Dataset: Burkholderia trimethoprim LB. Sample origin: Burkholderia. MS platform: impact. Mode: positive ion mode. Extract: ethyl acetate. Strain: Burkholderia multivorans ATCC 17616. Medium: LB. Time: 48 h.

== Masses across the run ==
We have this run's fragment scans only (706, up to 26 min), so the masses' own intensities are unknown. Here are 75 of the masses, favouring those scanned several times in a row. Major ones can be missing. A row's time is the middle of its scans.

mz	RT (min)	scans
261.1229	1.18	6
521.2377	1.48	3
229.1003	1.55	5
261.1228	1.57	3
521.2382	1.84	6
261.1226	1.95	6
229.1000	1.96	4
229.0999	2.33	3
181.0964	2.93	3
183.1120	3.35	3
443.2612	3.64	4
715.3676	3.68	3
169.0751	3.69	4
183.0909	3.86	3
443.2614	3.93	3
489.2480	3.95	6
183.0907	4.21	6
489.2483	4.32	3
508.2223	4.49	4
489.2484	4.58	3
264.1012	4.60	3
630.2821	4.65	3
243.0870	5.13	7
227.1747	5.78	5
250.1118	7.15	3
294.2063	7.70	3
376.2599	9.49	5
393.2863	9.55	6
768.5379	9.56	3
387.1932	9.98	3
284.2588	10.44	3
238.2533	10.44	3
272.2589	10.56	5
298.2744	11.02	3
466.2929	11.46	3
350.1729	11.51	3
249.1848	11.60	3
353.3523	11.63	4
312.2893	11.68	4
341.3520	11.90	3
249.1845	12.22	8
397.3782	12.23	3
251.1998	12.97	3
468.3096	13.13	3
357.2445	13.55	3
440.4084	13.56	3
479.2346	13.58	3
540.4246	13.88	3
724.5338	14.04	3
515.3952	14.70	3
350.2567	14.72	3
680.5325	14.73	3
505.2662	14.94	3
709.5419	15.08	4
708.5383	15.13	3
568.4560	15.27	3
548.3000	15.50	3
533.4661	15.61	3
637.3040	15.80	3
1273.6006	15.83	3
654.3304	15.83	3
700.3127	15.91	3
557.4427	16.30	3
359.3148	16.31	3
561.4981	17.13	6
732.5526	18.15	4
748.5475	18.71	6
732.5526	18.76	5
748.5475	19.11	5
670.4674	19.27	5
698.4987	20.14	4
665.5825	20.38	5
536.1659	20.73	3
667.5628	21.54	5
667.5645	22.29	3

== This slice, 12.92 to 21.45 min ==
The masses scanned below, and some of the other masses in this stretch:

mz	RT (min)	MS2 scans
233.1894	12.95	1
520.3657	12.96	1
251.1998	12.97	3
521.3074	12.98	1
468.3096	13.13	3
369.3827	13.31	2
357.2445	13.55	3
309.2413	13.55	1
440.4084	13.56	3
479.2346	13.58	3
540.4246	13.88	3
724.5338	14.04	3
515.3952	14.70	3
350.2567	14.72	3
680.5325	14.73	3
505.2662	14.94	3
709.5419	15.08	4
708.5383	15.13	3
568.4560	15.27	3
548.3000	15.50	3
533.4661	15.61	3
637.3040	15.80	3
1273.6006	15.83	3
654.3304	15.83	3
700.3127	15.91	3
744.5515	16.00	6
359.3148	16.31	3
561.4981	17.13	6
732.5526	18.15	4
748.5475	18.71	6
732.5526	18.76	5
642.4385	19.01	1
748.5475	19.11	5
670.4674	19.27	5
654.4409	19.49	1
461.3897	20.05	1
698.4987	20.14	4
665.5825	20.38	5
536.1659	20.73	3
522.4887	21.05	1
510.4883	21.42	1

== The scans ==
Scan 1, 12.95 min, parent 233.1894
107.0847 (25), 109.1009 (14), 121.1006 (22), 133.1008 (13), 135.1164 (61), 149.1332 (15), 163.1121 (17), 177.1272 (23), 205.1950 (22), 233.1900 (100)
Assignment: Ion formula C16H25O+; adduct and structure open.
Annotated peaks:
m/z 107.0847 C8H11+
m/z 109.1009 C8H13+
m/z 121.1006 C9H13+
m/z 133.1008 C10H13+
m/z 135.1164 C10H15+
m/z 149.1332 C11H17+
m/z 163.1121 C11H15O+
m/z 177.1272 C12H17O+
m/z 205.1950 C15H25+
m/z 233.1900 precursor

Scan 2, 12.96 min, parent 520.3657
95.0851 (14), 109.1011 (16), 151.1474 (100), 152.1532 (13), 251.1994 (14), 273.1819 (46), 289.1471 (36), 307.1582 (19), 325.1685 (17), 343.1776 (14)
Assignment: Candidate ion formulas, none certain: C27H54NO6S+ 0.57. The first would be C27H53NO6S as [M+H]+. Assuming C27H54NO6S+: fragment formulas: 325.1685 C14H29O6S+, 307.1582 C14H27O5S+, 289.1471 C14H25O4S+, 273.1819 C18H25O2+, 251.1994 C16H27O2+, 151.1474 C11H19+, 109.1011 C8H13+, 95.0851 C7H11+. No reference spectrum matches.

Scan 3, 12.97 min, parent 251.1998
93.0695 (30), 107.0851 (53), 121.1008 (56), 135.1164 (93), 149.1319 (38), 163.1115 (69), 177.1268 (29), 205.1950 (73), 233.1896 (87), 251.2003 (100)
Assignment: Ion C16H27O2+, likely [M+H]+ of C16H26O2; structure open.
Annotated peaks:
m/z 93.0695 C7H9+
m/z 107.0851 C8H11+
m/z 121.1008 C9H13+
m/z 135.1164 C10H15+
m/z 149.1319 C11H17+
m/z 163.1115 C11H15O+
m/z 177.1268 C12H17O+
m/z 205.1950 C15H25+
m/z 233.1896 C16H25O+
m/z 251.2003 precursor
Possible structures for C16H26O2 [M+H]+ (probability):
3,7,10,11-tetramethyldodeca-2,4,10-trienoic acid, CC(C=CCC(C)CCC(C)=C(C)C)=CC(=O)O, p=0.09
3,7,11-trimethyltrideca-2,4,10-trienoic acid, CCC(C)=CCCC(C)CC=CC(C)=CC(=O)O, p=0.07
Sclareolide, CC1(C)CCCC2(C)C1CCC1(C)OC(=O)CC12, p=0.04
something else, p=0.80

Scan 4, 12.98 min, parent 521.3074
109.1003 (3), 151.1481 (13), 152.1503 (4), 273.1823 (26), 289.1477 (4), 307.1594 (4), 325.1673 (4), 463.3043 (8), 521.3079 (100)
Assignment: Ion formula probably C27H46NaO8+. This scan alone may not settle the call.
Annotated peaks:
m/z 109.1003 C8H13+
m/z 151.1481 C11H19+
m/z 521.3079 precursor
Possible structures for C27H46O8 [M+Na]+ (probability):
CCCCCCCCCc1ccc(OCCOCCOCCOCCOCCOCC(=O)O)cc1, p=0.17
CCC(C)CCC(CC)c1ccc(OCCOCCOCCOCCOCCOCC(=O)O)cc1, p=0.03
something else, p=0.80

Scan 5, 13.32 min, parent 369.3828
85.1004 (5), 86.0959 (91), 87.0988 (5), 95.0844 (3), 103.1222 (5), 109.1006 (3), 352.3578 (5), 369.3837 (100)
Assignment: Ion C23H49N2O+, likely [M+H]+ of C23H48N2O; structure open.
Annotated peaks:
m/z 85.1004 C6H13+
m/z 86.0959 C5H12N+
m/z 103.1222 C5H15N2+
m/z 352.3578 C23H46NO+
m/z 369.3837 precursor

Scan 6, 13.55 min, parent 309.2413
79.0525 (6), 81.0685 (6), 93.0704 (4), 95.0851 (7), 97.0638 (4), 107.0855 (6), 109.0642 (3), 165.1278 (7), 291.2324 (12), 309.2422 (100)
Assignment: Ion formula C19H33O3+; adduct and structure open.
Annotated peaks:
m/z 81.0685 C6H9+
m/z 93.0704 C7H9+
m/z 95.0851 C7H11+
m/z 97.0638 C6H9O+
m/z 107.0855 C8H11+
m/z 109.0642 C7H9O+
m/z 165.1278 C11H17O+
m/z 291.2324 C19H31O2+
m/z 309.2422 precursor

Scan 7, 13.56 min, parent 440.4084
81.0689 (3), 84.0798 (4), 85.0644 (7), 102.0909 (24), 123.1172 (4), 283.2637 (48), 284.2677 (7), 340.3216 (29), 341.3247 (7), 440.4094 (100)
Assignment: Ion C27H54NO3+, likely [M+H]+ of C27H53NO3; structure open. Class: Fatty Acyls.
Annotated peaks:
m/z 81.0689 C6H9+
m/z 84.0798 C5H10N+
m/z 85.0644 C5H9O+
m/z 102.0909 C5H12NO+
m/z 123.1172 C9H15+
m/z 283.2637 C18H35O2+
m/z 340.3216 C21H42NO2+
m/z 440.4094 precursor
Possible structures for C27H53NO3 [M+H]+ (probability):
CCCCCCCCCCCCCCCC(=O)OCCN1C(C)(C)CC(O)CC1(C)C (in silico), p=0.21
something else, p=0.79

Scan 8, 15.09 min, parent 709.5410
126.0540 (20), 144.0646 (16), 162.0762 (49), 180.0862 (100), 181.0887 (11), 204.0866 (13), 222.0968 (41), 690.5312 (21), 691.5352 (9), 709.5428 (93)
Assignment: Tentatively Bacteriohopanetetrol carbapseudopentose ether, CC(CCC(O)C(O)C(O)COC1C(N)C(O)C(O)C1(O)CO)C1CCC2(C)C1CCC1(C)C2CCC2C3(C)CCCC(C)(C)C3CCC21C or a related isomer (C41H73NO8, [M+H]+). Class: Prenol lipids. What was isolated is the M+1 isotope of that ion.

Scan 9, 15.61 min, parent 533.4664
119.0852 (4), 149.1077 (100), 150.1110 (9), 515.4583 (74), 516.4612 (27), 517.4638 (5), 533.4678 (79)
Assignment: Losses from the precursor: H2O to 515.4583. Candidate ion formulas, none certain: C33H61N2O3+ 0.89; C31H66O4P+ 0.10. The first would be C33H60N2O3 as [M+H]+. Assuming C33H61N2O3+: assigned ions: 515.4583 C33H59N2O2+, 149.1077 C9H13N2+. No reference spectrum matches.

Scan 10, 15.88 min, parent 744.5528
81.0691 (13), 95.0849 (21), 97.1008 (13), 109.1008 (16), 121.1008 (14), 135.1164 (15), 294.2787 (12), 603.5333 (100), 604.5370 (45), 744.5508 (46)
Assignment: phosphatidylethanolamine; PE 36:2; C41H78NO8P; [M+H]+.
Annotated peaks:
m/z 81.0691 C6H9+
m/z 95.0849 C7H11+
m/z 97.1008 C7H13+
m/z 109.1008 C8H13+
m/z 121.1008 C9H13+
m/z 135.1164 C10H15+
m/z 294.2787 C19H36NO+
m/z 603.5333 C39H71O4+
m/z 744.5508 precursor

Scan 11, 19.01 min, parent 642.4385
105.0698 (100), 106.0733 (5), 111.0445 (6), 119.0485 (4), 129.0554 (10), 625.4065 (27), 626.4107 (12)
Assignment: Ion formula probably C38H60NO7+.
Annotated peaks:
m/z 105.0698 C8H9+
m/z 111.0445 C6H7O2+
m/z 119.0485 C8H7O+
m/z 129.0554 C6H9O3+
m/z 625.4065 C38H57O7+
Possible structures for C38H56O7 [M+NH4]+ (probability):
CCCCCCCCCCCCCCCC(=O)OCC(O)C1OC(c2ccc(C)cc2)OC2COC(c3ccc(C)cc3)OC21 (in silico), p=0.16
something else, p=0.84

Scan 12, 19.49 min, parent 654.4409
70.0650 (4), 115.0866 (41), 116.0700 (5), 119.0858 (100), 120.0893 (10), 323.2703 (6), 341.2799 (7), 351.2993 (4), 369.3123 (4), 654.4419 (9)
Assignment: Small ions: 119.0858 C9H11+, 115.0866 C5H11N2O+. Formula: undetermined. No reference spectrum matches.

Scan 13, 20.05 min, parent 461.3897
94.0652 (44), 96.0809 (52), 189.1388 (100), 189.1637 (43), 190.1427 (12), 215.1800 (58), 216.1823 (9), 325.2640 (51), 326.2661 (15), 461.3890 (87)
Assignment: Ion formula probably C32H49N2+.
Annotated peaks:
m/z 94.0652 C6H8N+
m/z 96.0809 C6H10N+
m/z 189.1388 C12H17N2+
m/z 189.1637 C14H21+
m/z 215.1800 C16H23+
m/z 325.2640 C22H33N2+
m/z 461.3890 precursor

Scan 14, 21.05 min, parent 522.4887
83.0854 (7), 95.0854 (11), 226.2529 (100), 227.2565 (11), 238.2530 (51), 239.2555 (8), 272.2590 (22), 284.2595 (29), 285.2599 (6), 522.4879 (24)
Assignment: Candidate ion formulas, none certain: C33H64NO3+ 0.73. The first would be C33H63NO3 as [M+H]+. Assuming C33H64NO3+: fragment formulas: 284.2595 C17H34NO2+, 272.2590 C16H34NO2+, 238.2530 C16H32N+, 226.2529 C15H32N+, 95.0854 C7H11+, 83.0854 C6H11+. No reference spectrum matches.

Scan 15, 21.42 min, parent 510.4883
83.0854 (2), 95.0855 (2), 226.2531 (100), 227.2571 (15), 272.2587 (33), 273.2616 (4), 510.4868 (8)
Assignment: Likely 2-(hexadecanoylamino)hexadecanoic acid, CCCCCCCCCCCCCCCC(=O)NC(CCCCCCCCCCCCCC)C(=O)O or a close isomer (C32H63NO3, [M+H]+). Class: Carboxylic acids and derivatives.
Annotated peaks:
m/z 226.2531 C15H32N+
m/z 272.2587 C16H34NO2+
m/z 510.4868 precursor

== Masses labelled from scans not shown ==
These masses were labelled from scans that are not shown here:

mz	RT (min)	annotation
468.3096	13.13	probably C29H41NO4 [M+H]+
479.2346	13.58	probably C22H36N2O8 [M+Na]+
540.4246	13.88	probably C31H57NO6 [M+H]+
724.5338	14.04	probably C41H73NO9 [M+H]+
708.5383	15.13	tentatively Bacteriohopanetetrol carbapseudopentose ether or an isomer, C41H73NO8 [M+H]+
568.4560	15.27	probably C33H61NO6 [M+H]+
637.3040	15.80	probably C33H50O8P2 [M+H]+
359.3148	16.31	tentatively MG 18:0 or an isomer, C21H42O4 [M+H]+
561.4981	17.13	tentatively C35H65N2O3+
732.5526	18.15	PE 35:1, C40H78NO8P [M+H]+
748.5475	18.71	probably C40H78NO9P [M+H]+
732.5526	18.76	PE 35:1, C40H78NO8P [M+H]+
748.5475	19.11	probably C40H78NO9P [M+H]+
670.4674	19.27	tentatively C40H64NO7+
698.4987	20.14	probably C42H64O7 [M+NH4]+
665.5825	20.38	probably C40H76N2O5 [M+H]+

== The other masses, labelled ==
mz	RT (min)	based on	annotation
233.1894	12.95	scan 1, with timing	probably [M+H-H2O]+ of the molecule that gives 251.1998 (C16H26O2)
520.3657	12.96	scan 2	unknown
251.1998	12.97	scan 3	probably C16H26O2 [M+H]+
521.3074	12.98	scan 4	tentatively C27H46NaO8+
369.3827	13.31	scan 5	probably C23H48N2O [M+H]+
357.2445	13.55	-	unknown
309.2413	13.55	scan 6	C19H33O3+
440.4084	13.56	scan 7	probably C27H53NO3 [M+H]+
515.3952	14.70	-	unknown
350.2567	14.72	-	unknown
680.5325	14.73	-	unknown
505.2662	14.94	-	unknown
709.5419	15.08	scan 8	perhaps an isotope peak of C41H74NO8+
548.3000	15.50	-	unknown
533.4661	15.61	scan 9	unknown
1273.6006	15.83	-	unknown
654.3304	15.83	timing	probably [M+NH4]+ of the molecule that gives 637.3040 (C33H50O8P2)
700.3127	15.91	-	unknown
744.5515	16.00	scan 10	PE 36:2, C41H78NO8P [M+H]+
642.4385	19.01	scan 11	tentatively C38H60NO7+
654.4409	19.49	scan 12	unknown
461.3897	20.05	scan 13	tentatively C32H49N2+
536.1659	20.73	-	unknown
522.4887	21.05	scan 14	unknown
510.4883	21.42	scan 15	likely 2-(hexadecanoylamino)hexadecanoic acid or an isomer, C32H63NO3 [M+H]+

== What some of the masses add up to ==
- At 12.97 min, 2 masses probably come from one molecule, C16H26O2: 251.1998 [M+H]+ and 233.1894 [M+H-H2O]+.
- At 15.80 min, 2 masses probably come from one molecule, C33H50O8P2: 637.3040 [M+H]+ and 654.3304 [M+NH4]+.